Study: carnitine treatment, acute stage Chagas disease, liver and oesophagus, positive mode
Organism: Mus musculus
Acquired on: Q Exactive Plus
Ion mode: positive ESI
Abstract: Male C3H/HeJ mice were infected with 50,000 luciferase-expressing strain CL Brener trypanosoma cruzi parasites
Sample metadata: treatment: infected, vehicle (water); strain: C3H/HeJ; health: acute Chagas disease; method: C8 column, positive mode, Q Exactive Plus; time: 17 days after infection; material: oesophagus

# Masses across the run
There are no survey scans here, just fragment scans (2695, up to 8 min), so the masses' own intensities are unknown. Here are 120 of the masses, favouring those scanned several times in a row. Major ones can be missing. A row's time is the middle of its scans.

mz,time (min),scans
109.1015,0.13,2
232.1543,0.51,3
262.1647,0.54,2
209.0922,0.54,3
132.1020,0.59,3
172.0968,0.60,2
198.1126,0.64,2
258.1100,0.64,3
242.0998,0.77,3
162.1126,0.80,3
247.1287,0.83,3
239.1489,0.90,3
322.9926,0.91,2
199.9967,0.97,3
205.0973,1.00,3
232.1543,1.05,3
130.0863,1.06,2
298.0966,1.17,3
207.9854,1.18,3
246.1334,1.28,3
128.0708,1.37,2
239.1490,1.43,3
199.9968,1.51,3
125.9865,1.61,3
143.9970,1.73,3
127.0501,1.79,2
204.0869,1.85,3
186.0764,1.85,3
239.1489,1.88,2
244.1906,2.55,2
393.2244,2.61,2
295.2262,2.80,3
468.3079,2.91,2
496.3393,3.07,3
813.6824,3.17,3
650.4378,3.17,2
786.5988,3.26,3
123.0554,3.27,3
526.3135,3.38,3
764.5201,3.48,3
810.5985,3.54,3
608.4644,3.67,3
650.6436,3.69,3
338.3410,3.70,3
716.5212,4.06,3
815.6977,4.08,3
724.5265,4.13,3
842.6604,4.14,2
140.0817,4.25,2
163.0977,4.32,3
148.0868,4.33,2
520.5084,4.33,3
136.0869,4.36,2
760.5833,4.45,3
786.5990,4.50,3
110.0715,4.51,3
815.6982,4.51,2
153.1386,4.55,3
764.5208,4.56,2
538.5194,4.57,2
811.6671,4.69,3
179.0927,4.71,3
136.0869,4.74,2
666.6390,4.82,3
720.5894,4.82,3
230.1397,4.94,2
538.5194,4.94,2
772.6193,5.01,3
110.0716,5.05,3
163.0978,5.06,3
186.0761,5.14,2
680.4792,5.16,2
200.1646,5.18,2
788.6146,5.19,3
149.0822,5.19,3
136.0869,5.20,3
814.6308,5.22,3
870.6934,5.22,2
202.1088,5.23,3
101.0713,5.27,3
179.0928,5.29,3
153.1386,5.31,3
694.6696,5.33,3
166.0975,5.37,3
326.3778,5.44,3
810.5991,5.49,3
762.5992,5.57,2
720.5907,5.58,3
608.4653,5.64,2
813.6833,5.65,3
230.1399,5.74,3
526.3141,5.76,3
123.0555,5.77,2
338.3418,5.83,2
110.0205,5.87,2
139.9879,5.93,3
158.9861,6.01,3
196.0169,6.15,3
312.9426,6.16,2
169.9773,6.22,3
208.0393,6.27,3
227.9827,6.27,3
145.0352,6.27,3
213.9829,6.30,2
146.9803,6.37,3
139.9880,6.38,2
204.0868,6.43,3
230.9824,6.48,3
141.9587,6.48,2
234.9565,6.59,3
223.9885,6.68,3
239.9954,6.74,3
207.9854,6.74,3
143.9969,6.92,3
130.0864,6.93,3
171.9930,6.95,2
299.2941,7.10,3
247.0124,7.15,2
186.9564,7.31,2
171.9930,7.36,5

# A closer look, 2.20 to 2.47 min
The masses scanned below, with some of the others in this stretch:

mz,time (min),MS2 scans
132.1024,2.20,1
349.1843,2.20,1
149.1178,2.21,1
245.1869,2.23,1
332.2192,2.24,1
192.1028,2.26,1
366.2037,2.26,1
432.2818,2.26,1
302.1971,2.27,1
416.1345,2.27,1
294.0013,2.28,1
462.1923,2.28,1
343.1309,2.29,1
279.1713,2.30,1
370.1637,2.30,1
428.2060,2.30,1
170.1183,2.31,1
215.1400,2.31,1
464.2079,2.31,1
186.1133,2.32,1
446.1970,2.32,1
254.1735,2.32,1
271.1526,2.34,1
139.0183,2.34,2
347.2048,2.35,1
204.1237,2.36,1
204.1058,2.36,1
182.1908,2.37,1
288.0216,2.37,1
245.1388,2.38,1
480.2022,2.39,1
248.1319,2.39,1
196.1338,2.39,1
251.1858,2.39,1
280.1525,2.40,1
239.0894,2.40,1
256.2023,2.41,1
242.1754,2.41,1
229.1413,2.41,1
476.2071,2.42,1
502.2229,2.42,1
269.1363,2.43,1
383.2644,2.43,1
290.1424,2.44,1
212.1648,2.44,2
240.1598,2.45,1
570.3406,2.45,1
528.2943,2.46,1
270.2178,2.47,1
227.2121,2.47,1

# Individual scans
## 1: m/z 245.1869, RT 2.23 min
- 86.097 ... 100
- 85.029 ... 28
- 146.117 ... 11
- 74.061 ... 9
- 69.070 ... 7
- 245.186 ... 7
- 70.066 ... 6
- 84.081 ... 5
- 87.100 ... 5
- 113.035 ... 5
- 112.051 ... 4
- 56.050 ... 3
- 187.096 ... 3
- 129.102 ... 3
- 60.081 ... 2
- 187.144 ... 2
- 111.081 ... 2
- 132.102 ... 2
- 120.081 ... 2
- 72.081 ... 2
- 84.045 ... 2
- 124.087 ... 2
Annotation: C12H24N2O3, [M+H]+: H-Leu-Ile-OH or an isomer (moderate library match). CCC(C)C(NC(=O)C(N)CC(C)C)C(=O)O.
Peaks: 245.186: precursor | 146.117: C7H16NO2+ loss of C5H9NO | 132.102: C6H14NO2+ | 129.102: C6H13N2O+ | 120.081: C8H10N+ | 86.097: C5H12N+ | 84.081: C5H10N+ | 74.061: C3H8NO+ | 72.081: C4H10N+ | 70.066: C4H8N+ | 69.070: C5H9+

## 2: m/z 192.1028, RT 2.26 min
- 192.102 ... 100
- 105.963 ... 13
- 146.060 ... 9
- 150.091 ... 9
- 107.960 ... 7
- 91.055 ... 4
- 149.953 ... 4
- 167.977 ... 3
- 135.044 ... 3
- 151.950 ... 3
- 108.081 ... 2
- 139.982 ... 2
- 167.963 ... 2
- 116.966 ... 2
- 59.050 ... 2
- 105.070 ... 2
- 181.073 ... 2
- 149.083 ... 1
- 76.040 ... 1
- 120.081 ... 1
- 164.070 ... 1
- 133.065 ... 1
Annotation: Best ion formula, uncertain: C11H14NO2+. The call may need more than this one scan.

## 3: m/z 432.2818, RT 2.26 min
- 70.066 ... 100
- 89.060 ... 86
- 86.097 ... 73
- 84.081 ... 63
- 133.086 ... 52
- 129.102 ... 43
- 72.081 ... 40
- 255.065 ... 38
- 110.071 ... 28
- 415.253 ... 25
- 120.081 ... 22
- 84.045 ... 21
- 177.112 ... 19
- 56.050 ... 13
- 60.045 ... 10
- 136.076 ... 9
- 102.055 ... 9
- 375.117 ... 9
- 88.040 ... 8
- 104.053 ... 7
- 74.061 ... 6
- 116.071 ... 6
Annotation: The ion is C18H42NO10+. Likely class: Organooxygen compounds.
Peaks: 415.253: C18H39O10+ loss of NH3 | 177.112: C8H17O4+ | 133.086: C6H13O3+ | 89.060: C4H9O2+

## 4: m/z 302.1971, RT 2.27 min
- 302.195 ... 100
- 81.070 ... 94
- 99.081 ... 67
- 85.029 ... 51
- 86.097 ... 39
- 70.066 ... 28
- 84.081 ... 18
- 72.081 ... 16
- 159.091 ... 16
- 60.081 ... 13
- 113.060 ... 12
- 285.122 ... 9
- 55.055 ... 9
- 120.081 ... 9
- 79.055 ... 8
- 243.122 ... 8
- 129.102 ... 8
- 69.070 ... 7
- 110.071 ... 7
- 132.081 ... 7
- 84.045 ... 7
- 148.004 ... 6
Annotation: Fragments are those of a acylcarnitine. Mass fits CAR 8:1;O, C15H27NO5, as [M+H]+.
Peaks: 302.195: precursor | 243.122: C12H19O5+ loss of C3H9N | 132.081: C9H10N+ | 120.081: C8H10N+ | 113.060: C6H9O2+ | 99.081: C6H11O+ | 86.097: C5H12N+ | 85.029: C4H5O2+ | 84.081: C5H10N+ | 84.045: C4H6NO+ | 81.070: C6H9+ | 79.055: C6H7+ | 72.081: C4H10N+ | 70.066: C4H8N+ | 69.070: C5H9+ | 60.081: C3H10N+ | 55.055: C4H7+

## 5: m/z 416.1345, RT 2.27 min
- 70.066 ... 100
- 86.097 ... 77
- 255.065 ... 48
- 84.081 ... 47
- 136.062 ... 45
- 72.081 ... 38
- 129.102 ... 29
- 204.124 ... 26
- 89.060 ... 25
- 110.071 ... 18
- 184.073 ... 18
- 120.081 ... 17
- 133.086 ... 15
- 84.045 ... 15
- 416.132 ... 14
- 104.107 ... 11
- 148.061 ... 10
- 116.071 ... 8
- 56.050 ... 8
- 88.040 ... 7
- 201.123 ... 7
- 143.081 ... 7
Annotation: By mass alone: 143.081 C6H11N2O2+, 120.081 C8H10N+, 116.071 C5H10NO2+, 110.071 C5H8N3+, 104.107 C5H14NO+, 89.060 C4H9O2+, 88.040 C3H6NO2+, 86.097 C5H12N+, 84.081 C5H10N+, 84.045 C4H6NO+, 72.081 C4H10N+, 70.066 C4H8N+, 56.050 C3H6N+. Possible markers: 120.081 (phenylalanine immonium), 110.071 (histidine immonium), 89.060 (polyethylene glycol unit).

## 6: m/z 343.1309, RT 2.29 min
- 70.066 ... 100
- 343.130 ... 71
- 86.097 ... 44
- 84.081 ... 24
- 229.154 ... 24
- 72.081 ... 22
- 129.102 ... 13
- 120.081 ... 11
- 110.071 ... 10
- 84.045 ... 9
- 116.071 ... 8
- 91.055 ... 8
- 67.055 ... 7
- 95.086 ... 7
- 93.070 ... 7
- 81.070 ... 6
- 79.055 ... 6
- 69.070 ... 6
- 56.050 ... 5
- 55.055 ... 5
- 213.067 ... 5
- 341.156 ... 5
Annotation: Formula candidates: C15H23N2O5S+ 0.11. By mass alone: 120.081 C8H10N+, 116.071 C5H10NO2+, 110.071 C5H8N3+, 95.086 C7H11+, 93.070 C7H9+, 91.055 C7H7+, 86.097 C5H12N+, 84.081 C5H10N+, 84.045 C4H6NO+, 81.070 C6H9+, 79.055 C6H7+, 72.081 C4H10N+, 70.066 C4H8N+, 69.070 C5H9+, 67.055 C5H7+, 56.050 C3H6N+, 55.055 C4H7+. Possible markers: 86.097 (leucine or isoleucine immonium), 84.081 (lysine or pipecolate immonium), 70.066 (proline immonium).

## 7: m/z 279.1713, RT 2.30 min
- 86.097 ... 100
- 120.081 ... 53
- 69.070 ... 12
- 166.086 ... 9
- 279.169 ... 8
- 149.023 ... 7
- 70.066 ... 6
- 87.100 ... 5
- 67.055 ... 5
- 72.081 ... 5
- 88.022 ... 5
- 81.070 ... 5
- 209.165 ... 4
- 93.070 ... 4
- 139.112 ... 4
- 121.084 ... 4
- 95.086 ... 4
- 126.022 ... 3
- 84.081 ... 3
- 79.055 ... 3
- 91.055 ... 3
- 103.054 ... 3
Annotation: C15H22N2O3, [M+H]+: H-Leu-Phe-OH or an isomer (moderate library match). CC(C)CC(N)C(=O)NC(Cc1ccccc1)C(=O)O.
Peaks: 279.169: precursor | 166.086: C9H12NO2+ | 149.023: C8H5O3+ | 120.081: C8H10N+ | 95.086: C7H11+ | 93.070: C7H9+ | 86.097: C5H12N+ | 84.081: C5H10N+ | 81.070: C6H9+ | 72.081: C4H10N+ | 70.066: C4H8N+ | 69.070: C5H9+

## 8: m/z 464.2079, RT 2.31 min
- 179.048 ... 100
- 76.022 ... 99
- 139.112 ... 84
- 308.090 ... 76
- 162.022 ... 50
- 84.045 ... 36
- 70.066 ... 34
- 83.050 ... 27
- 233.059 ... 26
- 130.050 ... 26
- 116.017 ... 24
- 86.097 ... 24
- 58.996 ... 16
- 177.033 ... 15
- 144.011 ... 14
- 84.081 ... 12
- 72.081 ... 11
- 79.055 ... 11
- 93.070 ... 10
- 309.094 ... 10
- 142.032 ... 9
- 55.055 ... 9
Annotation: Formula C19H33N3O8S, ion [M+H]+. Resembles 4-hydroxynonenal glutathione (O=C(O)CNC(=O)C(CSC(CC=O)C(O)CCCCC)NC(=O)CCC(N)C(=O)O) but not peak for peak; possibly an isomer.
Peaks: 308.090: C10H18N3O6S+ | 179.048: C5H11N2O3S+ | 162.022: C5H8NO3S+ | 139.112: C9H15O+ | 130.050: C5H8NO3+ | 116.017: C4H6NOS+ | 86.097: C5H12N+ | 84.081: C5H10N+ | 84.045: C4H6NO+ | 83.050: C5H7O+ | 76.022: C2H6NS+

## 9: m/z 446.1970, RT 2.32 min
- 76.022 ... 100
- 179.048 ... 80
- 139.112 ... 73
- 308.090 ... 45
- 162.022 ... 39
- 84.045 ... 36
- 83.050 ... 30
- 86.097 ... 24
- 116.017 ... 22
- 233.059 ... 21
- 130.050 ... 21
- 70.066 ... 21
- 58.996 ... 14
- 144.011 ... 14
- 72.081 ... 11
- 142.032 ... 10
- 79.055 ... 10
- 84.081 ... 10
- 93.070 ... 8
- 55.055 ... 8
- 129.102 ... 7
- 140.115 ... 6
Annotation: Appears at about the same time as scan 8, and the two masses fit one molecule, C19H33N3O8S, as [M+H]+ there and [M+H-H2O]+ here. So this ion is probably C19H32N3O7S+.
Peaks: 308.090: C10H18N3O6S+ | 179.048: C5H11N2O3S+ | 162.022: C5H8NO3S+ | 144.011: C5H6NO2S+ | 142.032: C6H8NOS+ | 139.112: C9H15O+ | 130.050: C5H8NO3+ | 116.017: C4H6NOS+ | 84.045: C4H6NO+ | 83.050: C5H7O+ | 79.055: C6H7+ | 76.022: C2H6NS+ | 58.996: C2H3S+

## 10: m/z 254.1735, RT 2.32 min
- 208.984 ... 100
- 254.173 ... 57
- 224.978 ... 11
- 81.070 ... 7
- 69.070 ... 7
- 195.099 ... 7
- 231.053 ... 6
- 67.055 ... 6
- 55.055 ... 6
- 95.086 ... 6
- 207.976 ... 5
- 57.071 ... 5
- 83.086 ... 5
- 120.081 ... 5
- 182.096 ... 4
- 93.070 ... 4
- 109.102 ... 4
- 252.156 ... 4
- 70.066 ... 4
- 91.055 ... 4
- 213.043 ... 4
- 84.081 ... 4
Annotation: Best ion formula, uncertain: C12H25NNaO3+. This ion alone may not settle the call.

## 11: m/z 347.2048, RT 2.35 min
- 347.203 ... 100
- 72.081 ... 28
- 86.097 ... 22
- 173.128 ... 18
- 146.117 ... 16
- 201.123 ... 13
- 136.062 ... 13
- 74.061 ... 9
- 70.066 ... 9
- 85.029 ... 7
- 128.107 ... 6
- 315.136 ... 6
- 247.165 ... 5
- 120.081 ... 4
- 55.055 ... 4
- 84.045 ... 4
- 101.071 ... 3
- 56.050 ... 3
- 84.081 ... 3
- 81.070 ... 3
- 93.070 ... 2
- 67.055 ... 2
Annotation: By mass alone: 120.081 C8H10N+, 101.071 C4H9N2O+, 93.070 C7H9+, 86.097 C5H12N+, 85.029 C4H5O2+, 84.081 C5H10N+, 84.045 C4H6NO+, 81.070 C6H9+, 74.061 C3H8NO+, 72.081 C4H10N+, 70.066 C4H8N+, 67.055 C5H7+, 56.050 C3H6N+, 55.055 C4H7+. Possible markers: 86.097 (leucine or isoleucine immonium), 70.066 (proline immonium).

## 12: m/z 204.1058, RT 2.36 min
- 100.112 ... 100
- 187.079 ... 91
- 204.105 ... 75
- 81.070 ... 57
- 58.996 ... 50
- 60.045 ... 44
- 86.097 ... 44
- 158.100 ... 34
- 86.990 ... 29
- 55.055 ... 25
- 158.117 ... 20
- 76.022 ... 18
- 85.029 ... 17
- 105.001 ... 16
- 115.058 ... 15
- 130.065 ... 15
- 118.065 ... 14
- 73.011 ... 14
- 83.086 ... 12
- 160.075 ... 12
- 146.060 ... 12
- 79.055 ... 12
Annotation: Ion C9H18NO2S+, likely [M+H]+ of C9H17NO2S; structure open. Likely class: Carboxylic acids and derivatives.
Possible structures for C9H17NO2S [M+H]+ (probability): 2-pentyl-1,3-thiazolidine-4-carboxylic acid, CCCCCC1NC(C(=O)O)CS1, p=27% | 2-pentan-2-yl-1,3-thiazolidine-4-carboxylic acid, CCCC(C)C1NC(C(=O)O)CS1, p=12% | CC(C)CCC1NC(C(=O)O)CS1 (in silico), p=4% | CCC(C)CC1NC(C(=O)O)CS1 (in silico), p=3% | other, p=54%
Peaks: 204.105: precursor | 187.079: C9H15O2S+ loss of NH3 | 158.117: C8H16NO2+ loss of CH2S | 158.100: C8H16NS+ loss of CH2O2 | 118.065: C8H8N+ | 115.058: C6H11S+ loss of C3H7NO2 | 105.001: C3H5O2S+ loss of C6H13N | 100.112: C6H14N+ | 86.990: C3H3OS+ | 86.097: C5H12N+ | 85.029: C4H5O2+ | 83.086: C6H11+ | 81.070: C6H9+ | 79.055: C6H7+ | 76.022: C2H6NS+ | 73.011: C3H5S+ | 60.045: C2H6NO+ | 58.996: C2H3S+ | 55.055: C4H7+

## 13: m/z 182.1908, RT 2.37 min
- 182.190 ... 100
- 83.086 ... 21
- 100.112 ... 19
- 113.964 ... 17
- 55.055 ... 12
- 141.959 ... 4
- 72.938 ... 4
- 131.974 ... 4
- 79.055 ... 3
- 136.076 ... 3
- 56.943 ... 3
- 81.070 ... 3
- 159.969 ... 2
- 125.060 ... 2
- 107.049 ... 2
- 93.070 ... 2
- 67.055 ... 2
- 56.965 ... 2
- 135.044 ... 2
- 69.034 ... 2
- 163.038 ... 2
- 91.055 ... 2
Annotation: The ion is C12H24N+.
Peaks: 182.190: precursor | 100.112: C6H14N+ loss of C6H10 | 93.070: C7H9+ | 83.086: C6H11+ loss of C6H13N | 81.070: C6H9+ | 79.055: C6H7+ | 67.055: C5H7+ | 55.055: C4H7+

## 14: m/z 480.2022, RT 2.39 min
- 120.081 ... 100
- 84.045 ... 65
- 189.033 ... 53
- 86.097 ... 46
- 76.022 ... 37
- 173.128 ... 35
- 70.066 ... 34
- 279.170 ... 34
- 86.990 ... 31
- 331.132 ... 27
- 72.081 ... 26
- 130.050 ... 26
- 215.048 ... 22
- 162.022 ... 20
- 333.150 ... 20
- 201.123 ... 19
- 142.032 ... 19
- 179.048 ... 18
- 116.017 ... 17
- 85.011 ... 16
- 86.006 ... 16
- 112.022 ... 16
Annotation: By mass alone: 130.050 C5H8NO3+, 120.081 C8H10N+, 86.097 C5H12N+, 84.045 C4H6NO+, 72.081 C4H10N+, 70.066 C4H8N+. Possible markers: 120.081 (phenylalanine immonium), 84.045 (glutamate or glutamine fragment), 70.066 (proline immonium).

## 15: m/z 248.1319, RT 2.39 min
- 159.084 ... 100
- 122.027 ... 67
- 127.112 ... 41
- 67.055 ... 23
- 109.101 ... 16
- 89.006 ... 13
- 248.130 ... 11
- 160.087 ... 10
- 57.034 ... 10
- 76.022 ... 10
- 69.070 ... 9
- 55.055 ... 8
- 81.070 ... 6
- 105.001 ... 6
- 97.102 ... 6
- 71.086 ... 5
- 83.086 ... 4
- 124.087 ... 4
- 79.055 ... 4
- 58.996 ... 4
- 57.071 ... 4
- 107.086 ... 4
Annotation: Ion C11H22NO3S+, likely [M+H]+ of C11H21NO3S; structure open. Likely class: Carboxylic acids and derivatives.
Possible structures for C11H21NO3S [M+H]+ (probability): CCCCCC(=O)CCSCC(N)C(=O)O (in silico), p=16% | other, p=84%
Peaks: 248.130: precursor | 159.084: C8H15OS+ loss of C3H7NO2 | 127.112: C8H15O+ | 122.027: C3H8NO2S+ | 109.101: C8H13+ | 105.001: C3H5O2S+ | 97.102: C7H13+ | 89.006: C3H5OS+ | 83.086: C6H11+ | 81.070: C6H9+ | 79.055: C6H7+ | 76.022: C2H6NS+ | 71.086: C5H11+ | 69.070: C5H9+ | 67.055: C5H7+ | 58.996: C2H3S+ | 57.034: C3H5O+ | 55.055: C4H7+

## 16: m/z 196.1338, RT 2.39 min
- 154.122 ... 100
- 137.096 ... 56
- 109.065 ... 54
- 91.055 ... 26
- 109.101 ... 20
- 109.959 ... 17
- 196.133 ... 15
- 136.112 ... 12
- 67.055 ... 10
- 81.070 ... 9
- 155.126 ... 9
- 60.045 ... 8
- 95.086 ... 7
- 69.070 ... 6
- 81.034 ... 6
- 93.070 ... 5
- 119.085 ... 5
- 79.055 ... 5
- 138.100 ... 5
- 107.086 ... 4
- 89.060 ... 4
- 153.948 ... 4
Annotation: The ion is C11H18NO2+.
Peaks: 196.133: precursor | 154.122: C9H16NO+ loss of C2H2O | 137.096: C9H13O+ loss of C2H5NO | 136.112: C9H14N+ loss of C2H4O2 | 119.085: C9H11+ loss of C2H7NO2 | 109.101: C8H13+ loss of C3H5NO2 | 109.065: C7H9O+ loss of C4H9NO | 107.086: C8H11+ loss of C3H7NO2 | 95.086: C7H11+ | 93.070: C7H9+ | 91.055: C7H7+ | 81.070: C6H9+ | 81.034: C5H5O+ | 79.055: C6H7+ | 69.070: C5H9+ | 67.055: C5H7+ | 60.045: C2H6NO+

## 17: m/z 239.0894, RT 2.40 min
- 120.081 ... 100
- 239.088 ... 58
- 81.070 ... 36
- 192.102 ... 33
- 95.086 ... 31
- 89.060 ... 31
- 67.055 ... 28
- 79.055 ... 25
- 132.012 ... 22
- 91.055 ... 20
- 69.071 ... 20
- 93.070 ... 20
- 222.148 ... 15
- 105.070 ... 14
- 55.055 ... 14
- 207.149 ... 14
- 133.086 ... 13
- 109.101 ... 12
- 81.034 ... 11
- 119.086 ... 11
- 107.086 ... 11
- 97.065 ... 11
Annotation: By mass alone: 120.081 C8H10N+, 109.101 C8H13+, 107.086 C8H11+, 97.065 C6H9O+, 95.086 C7H11+, 93.070 C7H9+, 89.060 C4H9O2+, 81.070 C6H9+, 81.034 C5H5O+, 79.055 C6H7+, 69.071 C5H9+, 67.055 C5H7+, 55.055 C4H7+. Possible markers: 120.081 (phenylalanine immonium), 89.060 (polyethylene glycol unit).

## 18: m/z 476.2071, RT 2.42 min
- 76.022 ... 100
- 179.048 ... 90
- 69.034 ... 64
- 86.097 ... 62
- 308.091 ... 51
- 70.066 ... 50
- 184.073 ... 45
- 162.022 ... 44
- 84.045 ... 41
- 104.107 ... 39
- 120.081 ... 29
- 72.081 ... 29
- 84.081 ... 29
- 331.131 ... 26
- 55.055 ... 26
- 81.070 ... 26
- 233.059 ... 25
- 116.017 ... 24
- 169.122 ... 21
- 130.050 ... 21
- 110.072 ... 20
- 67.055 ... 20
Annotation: By mass alone: 130.050 C5H8NO3+, 120.081 C8H10N+, 110.072 C5H8N3+, 104.107 C5H14NO+, 86.097 C5H12N+, 84.081 C5H10N+, 84.045 C4H6NO+, 81.070 C6H9+, 72.081 C4H10N+, 70.066 C4H8N+, 69.034 C4H5O+, 67.055 C5H7+, 55.055 C4H7+. Possible markers: 120.081 (phenylalanine immonium), 110.072 (histidine immonium), 104.107 (choline).

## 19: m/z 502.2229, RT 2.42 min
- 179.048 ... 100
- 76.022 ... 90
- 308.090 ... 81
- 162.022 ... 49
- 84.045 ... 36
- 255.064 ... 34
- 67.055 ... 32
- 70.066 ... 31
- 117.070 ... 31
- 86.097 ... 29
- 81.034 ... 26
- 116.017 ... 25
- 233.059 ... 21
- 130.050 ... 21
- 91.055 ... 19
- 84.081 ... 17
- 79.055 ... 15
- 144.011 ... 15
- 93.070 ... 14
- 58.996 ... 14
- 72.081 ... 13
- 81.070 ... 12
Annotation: Best ion formula, uncertain: C22H36N3O8S+.
Peaks: 179.048: C5H11N2O3S+ | 162.022: C5H8NO3S+ | 144.011: C5H6NO2S+ | 130.050: C5H8NO3+ | 117.070: C9H9+ | 116.017: C4H6NOS+ | 93.070: C7H9+ | 91.055: C7H7+ | 86.097: C5H12N+ | 84.081: C5H10N+ | 84.045: C4H6NO+ | 81.070: C6H9+ | 81.034: C5H5O+ | 79.055: C6H7+ | 76.022: C2H6NS+ | 72.081: C4H10N+ | 70.066: C4H8N+ | 67.055: C5H7+ | 58.996: C2H3S+

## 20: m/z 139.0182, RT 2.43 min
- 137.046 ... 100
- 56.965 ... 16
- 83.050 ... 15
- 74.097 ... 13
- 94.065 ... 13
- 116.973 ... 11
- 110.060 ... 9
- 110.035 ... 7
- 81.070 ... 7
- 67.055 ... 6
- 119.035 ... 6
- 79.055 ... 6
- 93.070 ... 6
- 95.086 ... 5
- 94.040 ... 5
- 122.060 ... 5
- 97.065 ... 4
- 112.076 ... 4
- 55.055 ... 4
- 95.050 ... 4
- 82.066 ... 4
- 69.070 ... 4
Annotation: Unassigned.

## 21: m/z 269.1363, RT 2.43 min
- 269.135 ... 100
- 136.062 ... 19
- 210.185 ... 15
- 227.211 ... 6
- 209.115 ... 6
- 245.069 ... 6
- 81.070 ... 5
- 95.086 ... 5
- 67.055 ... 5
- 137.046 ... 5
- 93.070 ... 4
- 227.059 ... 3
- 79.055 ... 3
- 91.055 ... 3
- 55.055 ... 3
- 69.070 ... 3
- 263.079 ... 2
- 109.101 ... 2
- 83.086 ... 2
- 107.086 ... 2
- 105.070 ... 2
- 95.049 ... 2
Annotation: By mass alone: 109.101 C8H13+, 107.086 C8H11+, 105.070 C8H9+, 95.086 C7H11+, 93.070 C7H9+, 91.055 C7H7+, 83.086 C6H11+, 81.070 C6H9+, 79.055 C6H7+, 69.070 C5H9+, 67.055 C5H7+, 55.055 C4H7+.

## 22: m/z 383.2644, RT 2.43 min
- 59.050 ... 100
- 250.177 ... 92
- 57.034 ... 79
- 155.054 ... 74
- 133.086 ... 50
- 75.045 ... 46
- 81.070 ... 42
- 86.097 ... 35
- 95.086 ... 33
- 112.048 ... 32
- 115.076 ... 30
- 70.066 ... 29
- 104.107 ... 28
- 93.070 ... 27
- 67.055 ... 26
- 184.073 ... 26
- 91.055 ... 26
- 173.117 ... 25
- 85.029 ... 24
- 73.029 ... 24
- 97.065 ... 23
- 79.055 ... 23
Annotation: Formula candidates: C19H35N4O4+ 0.19. By mass alone: 104.107 C5H14NO+, 97.065 C6H9O+, 95.086 C7H11+, 93.070 C7H9+, 91.055 C7H7+, 86.097 C5H12N+, 85.029 C4H5O2+, 81.070 C6H9+, 79.055 C6H7+, 75.045 C3H7O2+, 73.029 C3H5O2+, 70.066 C4H8N+, 67.055 C5H7+, 59.050 C3H7O+, 57.034 C3H5O+. Possible markers: 104.107 (choline), 91.055 (benzyl or tropylium), 70.066 (proline immonium).

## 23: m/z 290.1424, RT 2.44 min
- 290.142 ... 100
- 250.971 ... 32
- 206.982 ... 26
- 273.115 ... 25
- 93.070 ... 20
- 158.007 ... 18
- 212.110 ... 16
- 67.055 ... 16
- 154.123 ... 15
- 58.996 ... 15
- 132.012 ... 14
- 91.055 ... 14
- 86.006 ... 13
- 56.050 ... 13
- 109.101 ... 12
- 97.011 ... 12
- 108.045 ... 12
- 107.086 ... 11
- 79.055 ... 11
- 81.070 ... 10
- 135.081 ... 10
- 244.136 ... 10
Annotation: Ion C13H24NO4S+, likely [M+H]+ of C13H23NO4S; structure open. Likely class: Carboxylic acids and derivatives.
Possible structures for C13H23NO4S [M+H]+ (probability): COC(=O)CCCCCCCC1NC(C(=O)O)CS1 (in silico), p=19% | other, p=81%
Peaks: 290.142: precursor | 273.115: C13H21O4S+ loss of NH3 | 244.136: C12H22NO2S+ loss of CH2O2 | 212.110: C11H18NOS+ loss of C2H6O3 | 154.123: C9H16NO+ | 135.081: C9H11O+ | 132.012: C4H6NO2S+ | 109.101: C8H13+ | 108.045: C6H6NO+ | 107.086: C8H11+ | 97.011: C5H5S+ | 93.070: C7H9+ | 91.055: C7H7+ | 86.006: C3H4NS+ | 81.070: C6H9+ | 79.055: C6H7+ | 67.055: C5H7+ | 58.996: C2H3S+ | 56.050: C3H6N+

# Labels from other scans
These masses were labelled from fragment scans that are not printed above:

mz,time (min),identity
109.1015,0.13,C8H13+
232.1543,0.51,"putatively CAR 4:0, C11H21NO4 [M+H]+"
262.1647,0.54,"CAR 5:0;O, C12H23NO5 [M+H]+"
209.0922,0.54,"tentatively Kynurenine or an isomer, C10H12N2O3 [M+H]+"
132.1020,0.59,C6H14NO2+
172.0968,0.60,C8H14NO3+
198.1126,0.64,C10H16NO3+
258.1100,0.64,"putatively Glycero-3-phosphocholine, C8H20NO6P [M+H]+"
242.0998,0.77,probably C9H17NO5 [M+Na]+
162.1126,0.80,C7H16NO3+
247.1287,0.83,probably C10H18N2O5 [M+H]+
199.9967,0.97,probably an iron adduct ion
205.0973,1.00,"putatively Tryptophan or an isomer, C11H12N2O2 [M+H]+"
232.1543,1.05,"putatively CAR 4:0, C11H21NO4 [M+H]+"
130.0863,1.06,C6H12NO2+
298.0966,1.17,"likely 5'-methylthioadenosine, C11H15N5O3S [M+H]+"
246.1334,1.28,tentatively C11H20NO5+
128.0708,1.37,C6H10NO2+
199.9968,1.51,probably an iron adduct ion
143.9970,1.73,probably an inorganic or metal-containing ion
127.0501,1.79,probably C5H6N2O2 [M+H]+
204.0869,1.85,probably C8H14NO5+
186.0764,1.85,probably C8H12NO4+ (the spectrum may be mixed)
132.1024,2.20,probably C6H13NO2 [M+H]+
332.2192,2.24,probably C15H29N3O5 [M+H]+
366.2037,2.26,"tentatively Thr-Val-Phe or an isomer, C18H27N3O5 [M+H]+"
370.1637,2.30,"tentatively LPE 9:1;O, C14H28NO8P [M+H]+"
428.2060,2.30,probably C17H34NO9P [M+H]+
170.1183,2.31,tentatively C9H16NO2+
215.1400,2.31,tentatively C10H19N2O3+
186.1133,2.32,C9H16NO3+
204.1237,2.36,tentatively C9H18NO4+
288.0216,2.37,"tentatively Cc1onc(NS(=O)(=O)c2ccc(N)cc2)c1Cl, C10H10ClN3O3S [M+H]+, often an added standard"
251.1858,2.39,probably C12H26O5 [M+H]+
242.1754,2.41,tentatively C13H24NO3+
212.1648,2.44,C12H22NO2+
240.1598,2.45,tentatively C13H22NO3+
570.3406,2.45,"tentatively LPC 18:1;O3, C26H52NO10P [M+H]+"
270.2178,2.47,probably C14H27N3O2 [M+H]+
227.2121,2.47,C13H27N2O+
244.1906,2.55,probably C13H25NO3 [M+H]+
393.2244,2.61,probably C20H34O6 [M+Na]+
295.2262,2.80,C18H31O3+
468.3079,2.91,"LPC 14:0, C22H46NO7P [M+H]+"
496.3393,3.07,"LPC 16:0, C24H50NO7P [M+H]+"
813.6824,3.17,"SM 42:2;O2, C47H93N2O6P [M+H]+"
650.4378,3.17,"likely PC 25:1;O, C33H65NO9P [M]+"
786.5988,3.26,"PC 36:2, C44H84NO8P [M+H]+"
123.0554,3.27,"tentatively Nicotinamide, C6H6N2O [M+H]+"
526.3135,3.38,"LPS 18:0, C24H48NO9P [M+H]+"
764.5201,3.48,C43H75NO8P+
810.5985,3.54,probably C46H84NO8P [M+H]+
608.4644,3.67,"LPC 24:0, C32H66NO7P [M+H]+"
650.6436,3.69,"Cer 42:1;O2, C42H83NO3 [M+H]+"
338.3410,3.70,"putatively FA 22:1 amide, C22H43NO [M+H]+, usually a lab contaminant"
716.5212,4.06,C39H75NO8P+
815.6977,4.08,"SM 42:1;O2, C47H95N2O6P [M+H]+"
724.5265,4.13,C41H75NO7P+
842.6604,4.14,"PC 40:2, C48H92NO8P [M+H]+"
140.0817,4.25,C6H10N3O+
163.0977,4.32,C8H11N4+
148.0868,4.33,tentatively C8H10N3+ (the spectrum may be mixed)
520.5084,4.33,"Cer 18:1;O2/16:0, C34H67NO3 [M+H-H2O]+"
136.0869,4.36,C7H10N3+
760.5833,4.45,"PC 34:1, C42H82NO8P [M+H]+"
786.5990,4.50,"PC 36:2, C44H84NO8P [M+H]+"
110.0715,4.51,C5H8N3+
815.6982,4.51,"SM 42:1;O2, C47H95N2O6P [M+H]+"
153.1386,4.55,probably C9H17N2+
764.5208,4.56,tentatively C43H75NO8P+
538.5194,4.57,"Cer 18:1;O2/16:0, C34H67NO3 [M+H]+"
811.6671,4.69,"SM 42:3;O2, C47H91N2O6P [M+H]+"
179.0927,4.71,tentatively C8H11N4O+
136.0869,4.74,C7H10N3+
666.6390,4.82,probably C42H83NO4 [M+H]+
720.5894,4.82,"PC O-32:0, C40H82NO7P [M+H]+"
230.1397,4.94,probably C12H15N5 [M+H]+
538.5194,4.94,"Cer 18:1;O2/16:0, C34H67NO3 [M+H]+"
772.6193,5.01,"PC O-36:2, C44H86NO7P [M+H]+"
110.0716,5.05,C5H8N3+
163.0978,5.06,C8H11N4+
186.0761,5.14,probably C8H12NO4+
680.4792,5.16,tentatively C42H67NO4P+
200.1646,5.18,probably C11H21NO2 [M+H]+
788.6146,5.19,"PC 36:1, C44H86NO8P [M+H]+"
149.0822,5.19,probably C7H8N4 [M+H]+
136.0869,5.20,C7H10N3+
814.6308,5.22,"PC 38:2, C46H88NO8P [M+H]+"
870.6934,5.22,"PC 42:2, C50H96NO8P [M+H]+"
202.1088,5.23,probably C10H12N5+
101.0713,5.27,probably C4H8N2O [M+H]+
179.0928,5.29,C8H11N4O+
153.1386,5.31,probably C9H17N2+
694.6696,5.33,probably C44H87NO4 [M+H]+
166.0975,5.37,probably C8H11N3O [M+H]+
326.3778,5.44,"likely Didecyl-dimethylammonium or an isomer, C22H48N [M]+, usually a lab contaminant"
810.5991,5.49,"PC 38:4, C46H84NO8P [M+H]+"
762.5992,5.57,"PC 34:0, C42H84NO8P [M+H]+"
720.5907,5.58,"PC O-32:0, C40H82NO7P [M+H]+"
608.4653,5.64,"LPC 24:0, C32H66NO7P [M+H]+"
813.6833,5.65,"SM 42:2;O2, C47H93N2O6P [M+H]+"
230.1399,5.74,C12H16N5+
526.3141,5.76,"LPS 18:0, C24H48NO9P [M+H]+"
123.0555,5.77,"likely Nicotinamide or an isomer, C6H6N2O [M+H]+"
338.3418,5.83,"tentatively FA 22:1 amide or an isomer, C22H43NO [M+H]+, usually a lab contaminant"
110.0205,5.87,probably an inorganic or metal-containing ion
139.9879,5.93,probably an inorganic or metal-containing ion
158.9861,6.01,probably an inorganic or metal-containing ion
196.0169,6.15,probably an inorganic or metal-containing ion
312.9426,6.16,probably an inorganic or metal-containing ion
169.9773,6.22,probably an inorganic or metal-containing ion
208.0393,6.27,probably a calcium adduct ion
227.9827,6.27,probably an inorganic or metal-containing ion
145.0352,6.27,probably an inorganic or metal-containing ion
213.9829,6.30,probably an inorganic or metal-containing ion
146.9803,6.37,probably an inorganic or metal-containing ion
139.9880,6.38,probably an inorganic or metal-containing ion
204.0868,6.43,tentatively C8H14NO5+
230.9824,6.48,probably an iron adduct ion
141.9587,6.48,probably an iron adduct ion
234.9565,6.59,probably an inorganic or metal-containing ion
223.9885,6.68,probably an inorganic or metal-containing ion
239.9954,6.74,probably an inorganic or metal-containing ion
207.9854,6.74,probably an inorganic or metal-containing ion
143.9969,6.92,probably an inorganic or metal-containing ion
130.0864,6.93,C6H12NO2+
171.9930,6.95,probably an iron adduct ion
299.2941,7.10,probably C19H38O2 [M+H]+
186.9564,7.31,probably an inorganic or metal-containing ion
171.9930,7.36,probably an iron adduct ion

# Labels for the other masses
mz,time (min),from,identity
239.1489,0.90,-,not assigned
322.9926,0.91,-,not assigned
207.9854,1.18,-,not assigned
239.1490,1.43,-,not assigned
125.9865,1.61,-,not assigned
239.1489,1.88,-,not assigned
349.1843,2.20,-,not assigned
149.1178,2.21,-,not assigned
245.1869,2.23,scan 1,"tentatively H-Leu-Ile-OH or an isomer, C12H24N2O3 [M+H]+"
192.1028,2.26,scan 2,tentatively C11H14NO2+
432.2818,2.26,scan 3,C18H42NO10+
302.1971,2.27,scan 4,"CAR 8:1;O, C15H27NO5 [M+H]+"
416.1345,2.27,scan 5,not assigned
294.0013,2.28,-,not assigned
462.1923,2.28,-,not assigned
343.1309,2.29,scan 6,not assigned
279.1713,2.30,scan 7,"tentatively H-Leu-Phe-OH or an isomer, C15H22N2O3 [M+H]+"
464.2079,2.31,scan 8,"tentatively 4-hydroxynonenal glutathione or an isomer, C19H33N3O8S [M+H]+"
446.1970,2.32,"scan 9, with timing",probably [M+H-H2O]+ of the molecule that gives 464.2079 (tentatively 4-hydroxynonenal glutathione or an isomer)
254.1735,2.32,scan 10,tentatively C12H25NNaO3+
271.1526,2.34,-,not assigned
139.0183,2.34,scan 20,not assigned
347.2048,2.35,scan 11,not assigned
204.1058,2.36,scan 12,probably C9H17NO2S [M+H]+
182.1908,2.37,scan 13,C12H24N+
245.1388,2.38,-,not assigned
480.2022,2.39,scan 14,not assigned
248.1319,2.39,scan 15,probably C11H21NO3S [M+H]+
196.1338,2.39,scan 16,C11H18NO2+
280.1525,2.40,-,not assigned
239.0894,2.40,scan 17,not assigned
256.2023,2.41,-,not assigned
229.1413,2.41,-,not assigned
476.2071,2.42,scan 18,not assigned
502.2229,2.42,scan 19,tentatively C22H36N3O8S+
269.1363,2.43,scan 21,not assigned
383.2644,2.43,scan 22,not assigned
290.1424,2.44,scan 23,probably C13H23NO4S [M+H]+
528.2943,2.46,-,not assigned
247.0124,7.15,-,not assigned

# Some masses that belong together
- At 2.31 min, 2 masses probably come from one molecule, tentatively 4-hydroxynonenal glutathione or an isomer (C19H33N3O8S): 464.2079 [M+H]+ and 446.1970 [M+H-H2O]+.